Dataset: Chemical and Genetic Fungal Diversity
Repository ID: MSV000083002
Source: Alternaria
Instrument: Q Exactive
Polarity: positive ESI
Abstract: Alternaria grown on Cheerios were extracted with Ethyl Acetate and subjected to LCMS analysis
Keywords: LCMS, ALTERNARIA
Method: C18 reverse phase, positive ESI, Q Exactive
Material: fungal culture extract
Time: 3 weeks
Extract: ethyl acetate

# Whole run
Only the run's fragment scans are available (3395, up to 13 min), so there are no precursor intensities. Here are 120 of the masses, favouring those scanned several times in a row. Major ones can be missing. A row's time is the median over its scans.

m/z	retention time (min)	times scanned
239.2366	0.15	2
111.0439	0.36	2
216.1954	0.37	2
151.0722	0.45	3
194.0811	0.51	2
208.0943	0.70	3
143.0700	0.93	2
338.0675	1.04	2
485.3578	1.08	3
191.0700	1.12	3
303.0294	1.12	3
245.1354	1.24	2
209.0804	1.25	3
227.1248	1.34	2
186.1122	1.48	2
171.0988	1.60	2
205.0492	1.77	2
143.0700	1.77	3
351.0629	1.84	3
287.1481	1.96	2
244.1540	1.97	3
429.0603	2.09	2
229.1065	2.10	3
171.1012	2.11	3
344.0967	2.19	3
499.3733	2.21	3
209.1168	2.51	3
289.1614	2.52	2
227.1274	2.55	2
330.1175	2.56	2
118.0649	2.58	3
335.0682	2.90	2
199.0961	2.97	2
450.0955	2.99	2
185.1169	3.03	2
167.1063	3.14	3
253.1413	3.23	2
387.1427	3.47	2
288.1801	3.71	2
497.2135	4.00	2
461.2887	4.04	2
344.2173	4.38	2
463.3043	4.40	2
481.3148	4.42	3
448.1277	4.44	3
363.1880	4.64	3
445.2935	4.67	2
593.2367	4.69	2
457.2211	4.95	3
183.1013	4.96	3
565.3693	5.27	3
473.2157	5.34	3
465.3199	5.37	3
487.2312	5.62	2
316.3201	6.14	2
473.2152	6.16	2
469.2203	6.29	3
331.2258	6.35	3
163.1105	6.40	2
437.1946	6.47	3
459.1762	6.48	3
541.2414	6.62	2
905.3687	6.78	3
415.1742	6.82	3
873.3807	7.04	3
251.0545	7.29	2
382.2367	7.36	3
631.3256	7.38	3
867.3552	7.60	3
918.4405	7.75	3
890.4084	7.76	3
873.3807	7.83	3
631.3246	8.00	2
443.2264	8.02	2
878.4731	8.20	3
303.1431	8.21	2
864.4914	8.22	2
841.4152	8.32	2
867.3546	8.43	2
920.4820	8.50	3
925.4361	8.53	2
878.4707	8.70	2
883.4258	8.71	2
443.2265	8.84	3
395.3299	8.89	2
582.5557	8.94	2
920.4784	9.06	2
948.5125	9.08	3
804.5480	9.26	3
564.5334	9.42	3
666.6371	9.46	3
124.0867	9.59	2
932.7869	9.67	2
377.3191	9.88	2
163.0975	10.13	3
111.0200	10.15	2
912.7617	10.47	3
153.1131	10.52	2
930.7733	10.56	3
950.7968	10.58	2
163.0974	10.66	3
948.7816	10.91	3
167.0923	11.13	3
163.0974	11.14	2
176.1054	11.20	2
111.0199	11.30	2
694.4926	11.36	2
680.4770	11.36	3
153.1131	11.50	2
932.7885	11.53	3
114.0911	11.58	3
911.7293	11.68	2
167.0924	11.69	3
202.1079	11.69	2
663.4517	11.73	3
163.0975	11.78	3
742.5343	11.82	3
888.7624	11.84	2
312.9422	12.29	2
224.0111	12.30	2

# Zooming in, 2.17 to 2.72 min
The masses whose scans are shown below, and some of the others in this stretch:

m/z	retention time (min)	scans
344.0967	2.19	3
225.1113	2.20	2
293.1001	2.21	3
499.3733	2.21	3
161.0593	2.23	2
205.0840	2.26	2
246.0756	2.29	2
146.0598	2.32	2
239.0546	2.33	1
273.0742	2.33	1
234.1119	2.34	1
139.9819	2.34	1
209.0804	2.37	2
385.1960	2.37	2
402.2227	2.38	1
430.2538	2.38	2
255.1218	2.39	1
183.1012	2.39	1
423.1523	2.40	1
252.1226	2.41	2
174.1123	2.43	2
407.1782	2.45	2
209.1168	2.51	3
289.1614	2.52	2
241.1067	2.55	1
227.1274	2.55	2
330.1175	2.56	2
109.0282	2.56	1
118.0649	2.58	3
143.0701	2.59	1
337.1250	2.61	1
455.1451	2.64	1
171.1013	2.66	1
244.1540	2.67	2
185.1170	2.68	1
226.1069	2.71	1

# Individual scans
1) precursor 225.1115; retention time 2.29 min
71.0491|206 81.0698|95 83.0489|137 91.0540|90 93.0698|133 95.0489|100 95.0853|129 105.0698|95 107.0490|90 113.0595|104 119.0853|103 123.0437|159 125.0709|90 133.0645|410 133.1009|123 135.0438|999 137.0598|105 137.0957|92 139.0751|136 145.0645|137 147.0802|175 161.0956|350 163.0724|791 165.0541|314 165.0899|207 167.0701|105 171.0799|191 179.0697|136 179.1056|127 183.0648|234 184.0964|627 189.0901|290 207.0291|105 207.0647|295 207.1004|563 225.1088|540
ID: Mass differences fit H2O to 207.1004, 2 H2O to 189.0901, C3H6 to 183.0648, CH2O2 + H2O to 161.0956. Fragments with one fitting formula: 167.0701 C9H11O3+, 139.0751 C8H11O2+, 137.0957 C9H13O+, 137.0598 C8H9O2+, 133.1009 C10H13+, 123.0437 C7H7O2+, 119.0853 C9H11+, 113.0595 C6H9O2+, 107.0490 C7H7O+, 105.0698 C8H9+, 95.0853 C7H11+, 95.0489 C6H7O+, 93.0698 C7H9+, 91.0540 C7H7+, 83.0489 C5H7O+, 81.0698 C6H9+, 71.0491 C4H7O+. No formula scored well. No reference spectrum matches.

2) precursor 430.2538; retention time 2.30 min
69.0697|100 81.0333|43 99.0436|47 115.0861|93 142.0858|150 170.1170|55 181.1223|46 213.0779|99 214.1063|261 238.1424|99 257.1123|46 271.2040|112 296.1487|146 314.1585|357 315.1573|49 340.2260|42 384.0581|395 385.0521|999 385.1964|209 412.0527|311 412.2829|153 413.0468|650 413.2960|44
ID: Mass differences fit C2H7N to 385.1964. Fragments with one fitting formula: 170.1170 C9H16NO2+, 142.0858 C7H12NO2+, 115.0861 C5H11N2O+, 69.0697 C5H9+. No formula scored well. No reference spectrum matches.

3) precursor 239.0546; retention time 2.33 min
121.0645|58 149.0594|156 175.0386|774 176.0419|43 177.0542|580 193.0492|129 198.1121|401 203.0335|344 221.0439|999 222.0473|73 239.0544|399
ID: Ion C11H11O6+, likely [M+H]+ of C11H10O6; structure open. Confidence 0.80.
Fragment ions: 121.0645: C8H9O+; 149.0594: C9H9O2+ (C2H2O4 lost); 175.0386: C10H7O3+ (CH2O2 + H2O lost); 177.0542: C10H9O3+ (CH2O3 lost); 193.0492: C10H9O4+ (CH2O2 lost); 203.0335: C11H7O4+ (2 H2O lost); 221.0439: C11H9O5+ (H2O lost); 239.0544: C11H11O6+ (precursor)

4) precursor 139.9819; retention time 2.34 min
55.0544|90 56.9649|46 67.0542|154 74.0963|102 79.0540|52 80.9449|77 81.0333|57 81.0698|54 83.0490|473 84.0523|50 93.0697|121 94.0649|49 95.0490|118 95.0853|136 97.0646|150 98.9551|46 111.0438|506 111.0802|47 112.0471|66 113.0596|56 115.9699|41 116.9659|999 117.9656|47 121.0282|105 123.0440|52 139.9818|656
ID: No formula scored well. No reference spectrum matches.

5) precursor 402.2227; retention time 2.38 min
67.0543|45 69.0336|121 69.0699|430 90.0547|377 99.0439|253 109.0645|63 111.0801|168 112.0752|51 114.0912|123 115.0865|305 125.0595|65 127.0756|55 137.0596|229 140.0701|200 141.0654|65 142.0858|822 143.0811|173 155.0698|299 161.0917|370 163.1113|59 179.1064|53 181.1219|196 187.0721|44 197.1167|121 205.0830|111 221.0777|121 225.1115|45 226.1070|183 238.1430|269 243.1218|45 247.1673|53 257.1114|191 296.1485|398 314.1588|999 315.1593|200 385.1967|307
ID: Ion formula probably C18H32N3O7+. Confidence 0.90.
Fragment ions: 67.0543: C5H7+; 69.0336: C4H5O+; 69.0699: C5H9+; 90.0547: C3H8NO2+; 99.0439: C5H7O2+; 109.0645: C7H9O+; 111.0801: C7H11O+; 112.0752: C6H10NO+; 114.0912: C6H12NO+; 115.0865: C5H11N2O+; 125.0595: C7H9O2+; 127.0756: C7H11O2+; 137.0596: C8H9O2+; 140.0701: C7H10NO2+; 141.0654: C6H9N2O2+; 142.0858: C7H12NO2+; 143.0811: C6H11N2O2+; 155.0698: C8H11O3+; 161.0917: C6H13N2O3+; 163.1113: C11H15O+; 179.1064: C11H15O2+; 181.1219: C11H17O2+; 197.1167: C11H17O3+; 225.1115: C12H17O4+; 226.1070: C11H16NO4+; 238.1430: C13H20NO3+; 243.1218: C12H19O5+; 296.1485: C15H22NO5+; 314.1588: C15H24NO6+ (C3H8N2O lost); 385.1967: C18H29N2O7+ (NH3 lost)

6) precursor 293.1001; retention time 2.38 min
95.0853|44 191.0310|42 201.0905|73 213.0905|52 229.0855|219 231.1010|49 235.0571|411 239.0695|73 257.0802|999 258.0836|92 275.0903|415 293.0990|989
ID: Mass differences fit H2O to 275.0903, 2 H2O to 257.0802, CH2O2 + H2O to 229.0855. No formula scored well. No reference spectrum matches.

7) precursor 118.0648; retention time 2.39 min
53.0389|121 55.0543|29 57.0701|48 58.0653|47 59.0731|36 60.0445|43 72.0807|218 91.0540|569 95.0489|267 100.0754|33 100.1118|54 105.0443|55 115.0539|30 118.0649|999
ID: Ion formula probably C8H8N+. This scan alone may not settle the call. Confidence 0.73.
Fragment ions: 53.0389: C4H5+ (C4H3N lost); 91.0540: C7H7+ (HCN lost); 118.0649: C8H8N+ (precursor)

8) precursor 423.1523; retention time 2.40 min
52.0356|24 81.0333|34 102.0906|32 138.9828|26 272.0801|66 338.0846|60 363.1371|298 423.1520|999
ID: Ion formula probably C18H28KN2O7+. Another ion of the same compound would help confirm this.

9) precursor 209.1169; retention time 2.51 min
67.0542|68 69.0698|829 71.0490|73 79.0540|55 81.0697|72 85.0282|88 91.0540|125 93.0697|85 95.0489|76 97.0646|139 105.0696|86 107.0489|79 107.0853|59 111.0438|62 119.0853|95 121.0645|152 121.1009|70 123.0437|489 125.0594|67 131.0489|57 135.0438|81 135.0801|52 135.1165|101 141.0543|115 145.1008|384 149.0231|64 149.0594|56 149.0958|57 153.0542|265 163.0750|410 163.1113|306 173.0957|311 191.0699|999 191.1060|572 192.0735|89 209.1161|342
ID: Ion formula C12H17O3+; adduct and structure open. Confidence 1.00.
Fragment ions: 67.0542: C5H7+; 69.0698: C5H9+; 71.0490: C4H7O+; 79.0540: C6H7+; 81.0697: C6H9+; 85.0282: C4H5O2+; 91.0540: C7H7+; 93.0697: C7H9+; 95.0489: C6H7O+; 97.0646: C6H9O+; 105.0696: C8H9+; 107.0489: C7H7O+; 107.0853: C8H11+; 111.0438: C6H7O2+ (C6H10O lost); 119.0853: C9H11+ (C3H6O3 lost); 121.0645: C8H9O+ (C4H8O2 lost); 123.0437: C7H7O2+ (C5H10O lost); 125.0594: C7H9O2+ (C5H8O lost); 131.0489: C9H7O+; 135.0438: C8H7O2+ (C4H10O lost); 135.0801: C9H11O+ (C3H6O2 lost); 135.1165: C10H15+ (C2H2O3 lost); 141.0543: C7H9O3+ (C5H8 lost); 145.1008: C11H13+ (CH2O2 + H2O lost); 149.0594: C9H9O2+ (C3H8O lost); 149.0958: C10H13O+ (C2H4O2 lost); 153.0542: C8H9O3+ (C4H8 lost); 163.0750: C10H11O2+ (C2H6O lost); 163.1113: C11H15O+ (CH2O2 lost); 173.0957: C12H13O+ (2 H2O lost); 191.1060: C12H15O2+ (H2O lost); 209.1161: C12H17O3+ (precursor)

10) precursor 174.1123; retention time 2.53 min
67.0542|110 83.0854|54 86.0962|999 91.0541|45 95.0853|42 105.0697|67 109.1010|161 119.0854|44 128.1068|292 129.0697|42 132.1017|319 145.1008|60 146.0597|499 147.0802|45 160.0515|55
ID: [M+H]+ of C8H15NO3; a weak lead is N-acetyl-l-leucine, CC(=O)NC(CC(C)C)C(=O)O or something close to it. Confidence 0.60.
Fragment ions: 67.0542: C5H7+; 83.0854: C6H11+ (C2H5NO3 lost); 86.0962: C5H12N+ (C3H4O3 lost); 91.0541: C7H7+; 95.0853: C7H11+ (CH5NO3 lost); 128.1068: C7H14NO+ (CH2O2 lost); 132.1017: C6H14NO2+ (C2H2O lost)

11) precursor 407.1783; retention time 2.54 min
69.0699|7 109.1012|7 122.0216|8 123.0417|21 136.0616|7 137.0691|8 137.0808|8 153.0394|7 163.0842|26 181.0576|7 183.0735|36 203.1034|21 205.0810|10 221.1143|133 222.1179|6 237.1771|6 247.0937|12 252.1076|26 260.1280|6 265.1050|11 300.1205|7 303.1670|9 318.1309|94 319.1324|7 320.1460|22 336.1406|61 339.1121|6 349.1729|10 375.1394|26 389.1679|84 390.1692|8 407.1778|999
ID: Mass differences fit H2O to 389.1679. Fragments with one fitting formula: 137.0808 C5H13O4+, 136.0616 C5H6N5+, 69.0699 C5H9+. Candidate ion formulas, none certain: C18H28N2NaO7+ 0.48. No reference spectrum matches.

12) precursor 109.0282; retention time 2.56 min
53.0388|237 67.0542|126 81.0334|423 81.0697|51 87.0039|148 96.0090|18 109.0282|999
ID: [M+H-H2O]+ of C6H6O3; a weak lead is 5-Hydroxymethyl-2-furancarboxaldehyde, O=Cc1ccc(CO)o1 or something close to it. Confidence 0.55.
Chance of each structure: 5-Hydroxymethyl-2-furancarboxaldehyde, O=Cc1ccc(CO)o1 as [M+H-H2O]+: 0.27; 1,4-benzoquinone, O=C1C=CC(=O)C=C1 as [M+H]+: 0.04; none of these: 0.69
Fragment ions: 53.0388: C4H5+ (C2O2 lost); 81.0334: C5H5O+ (CO lost); 109.0282: C6H5O2+ (precursor)

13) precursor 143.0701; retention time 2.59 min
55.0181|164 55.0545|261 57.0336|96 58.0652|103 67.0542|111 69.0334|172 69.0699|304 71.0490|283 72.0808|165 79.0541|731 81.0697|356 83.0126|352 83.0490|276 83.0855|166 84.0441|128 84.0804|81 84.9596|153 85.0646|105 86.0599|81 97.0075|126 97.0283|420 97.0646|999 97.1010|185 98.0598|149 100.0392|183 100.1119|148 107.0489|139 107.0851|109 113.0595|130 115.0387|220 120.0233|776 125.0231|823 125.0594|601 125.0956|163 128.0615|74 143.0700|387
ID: Ion C7H11O3+, likely [M+H]+ of C7H10O3; structure open. Confidence 0.84.
Fragment ions: 55.0181: C3H3O+ (C4H8O2 lost); 55.0545: C4H7+ (C3H4O3 lost); 57.0336: C3H5O+ (C4H6O2 lost); 67.0542: C5H7+ (C2H4O3 lost); 69.0334: C4H5O+ (C3H6O2 lost); 69.0699: C5H9+ (C2H2O3 lost); 71.0490: C4H7O+ (C3H4O2 lost); 79.0541: C6H7+ (CH2O2 + H2O lost); 81.0697: C6H9+ (CH2O3 lost); 83.0126: C4H3O2+ (C3H8O lost); 83.0490: C5H7O+ (C2H4O2 lost); 85.0646: C5H9O+ (C2H2O2 lost); 97.0283: C5H5O2+ (C2H6O lost); 97.0646: C6H9O+ (CH2O2 lost); 107.0489: C7H7O+ (2 H2O lost); 113.0595: C6H9O2+ (CH2O lost); 115.0387: C5H7O3+ (C2H4 lost); 125.0594: C7H9O2+ (H2O lost); 143.0700: C7H11O3+ (precursor)

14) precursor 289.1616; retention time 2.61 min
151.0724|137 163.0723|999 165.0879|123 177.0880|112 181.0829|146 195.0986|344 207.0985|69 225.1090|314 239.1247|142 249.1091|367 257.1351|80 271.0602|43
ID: Ion C10H21N6O4+, likely [M+H]+ of C10H20N6O4; structure open.

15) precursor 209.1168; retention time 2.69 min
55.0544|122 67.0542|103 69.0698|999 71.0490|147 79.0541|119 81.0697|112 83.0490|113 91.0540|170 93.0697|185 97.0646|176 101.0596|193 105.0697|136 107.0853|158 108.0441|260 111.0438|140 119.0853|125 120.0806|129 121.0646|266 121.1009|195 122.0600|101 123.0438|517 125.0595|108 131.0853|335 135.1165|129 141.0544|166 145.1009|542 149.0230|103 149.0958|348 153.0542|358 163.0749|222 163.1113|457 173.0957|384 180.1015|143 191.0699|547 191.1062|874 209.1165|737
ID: Mass differences fit H2O to 191.1062, 2 H2O to 173.0957, CH2O2 to 163.1113, CH2O2 + H2O to 145.1009. Fragments with one fitting formula: 163.1113 C11H15O+, 153.0542 C8H9O3+, 149.0958 C10H13O+, 145.1009 C11H13+, 141.0544 C7H9O3+, 135.1165 C10H15+, 131.0853 C10H11+, 125.0595 C7H9O2+, 123.0438 C7H7O2+, 121.0646 C8H9O+, 119.0853 C9H11+, 111.0438 C6H7O2+, 107.0853 C8H11+, 105.0697 C8H9+, 101.0596 C5H9O2+, 97.0646 C6H9O+, 93.0697 C7H9+, 91.0540 C7H7+, 83.0490 C5H7O+, 81.0697 C6H9+, 79.0541 C6H7+, 71.0490 C4H7O+, 69.0698 C5H9+, 67.0542 C5H7+, 55.0544 C4H7+. Possible markers: 91.0540 (benzyl or tropylium). No formula scored well. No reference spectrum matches.

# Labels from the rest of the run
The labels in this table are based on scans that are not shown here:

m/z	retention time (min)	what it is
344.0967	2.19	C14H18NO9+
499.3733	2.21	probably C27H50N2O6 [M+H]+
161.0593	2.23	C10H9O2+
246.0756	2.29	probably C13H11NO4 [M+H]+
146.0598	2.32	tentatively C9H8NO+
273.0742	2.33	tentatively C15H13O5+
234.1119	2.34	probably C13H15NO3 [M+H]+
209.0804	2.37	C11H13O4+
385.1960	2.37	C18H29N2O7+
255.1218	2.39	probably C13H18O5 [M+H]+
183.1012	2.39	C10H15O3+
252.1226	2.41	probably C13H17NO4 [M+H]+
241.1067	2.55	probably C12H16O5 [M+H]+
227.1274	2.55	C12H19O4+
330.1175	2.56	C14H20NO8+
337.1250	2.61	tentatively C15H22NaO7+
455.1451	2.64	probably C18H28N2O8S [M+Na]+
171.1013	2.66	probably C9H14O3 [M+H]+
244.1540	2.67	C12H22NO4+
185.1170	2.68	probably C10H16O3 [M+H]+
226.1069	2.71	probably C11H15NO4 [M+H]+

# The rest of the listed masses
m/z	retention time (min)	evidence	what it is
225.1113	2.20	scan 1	no label
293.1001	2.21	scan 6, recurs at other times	no label (perhaps background, or a peak's tail)
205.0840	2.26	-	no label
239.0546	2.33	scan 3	probably C11H10O6 [M+H]+
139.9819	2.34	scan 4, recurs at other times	no label (perhaps background, or a peak's tail)
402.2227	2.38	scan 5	tentatively C18H32N3O7+
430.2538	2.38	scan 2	no label
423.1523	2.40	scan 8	tentatively C18H28KN2O7+
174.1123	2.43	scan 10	tentatively N-acetyl-l-leucine or an isomer, C8H15NO3 [M+H]+
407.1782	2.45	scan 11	no label
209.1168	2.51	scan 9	C12H17O3+
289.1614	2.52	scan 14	probably C10H20N6O4 [M+H]+
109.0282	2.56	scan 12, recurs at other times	tentatively 5-Hydroxymethyl-2-furancarboxaldehyde or an isomer, C6H6O3 [M+H-H2O]+ (perhaps background, or a peak's tail)
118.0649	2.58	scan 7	tentatively C8H8N+
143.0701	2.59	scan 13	probably C7H10O3 [M+H]+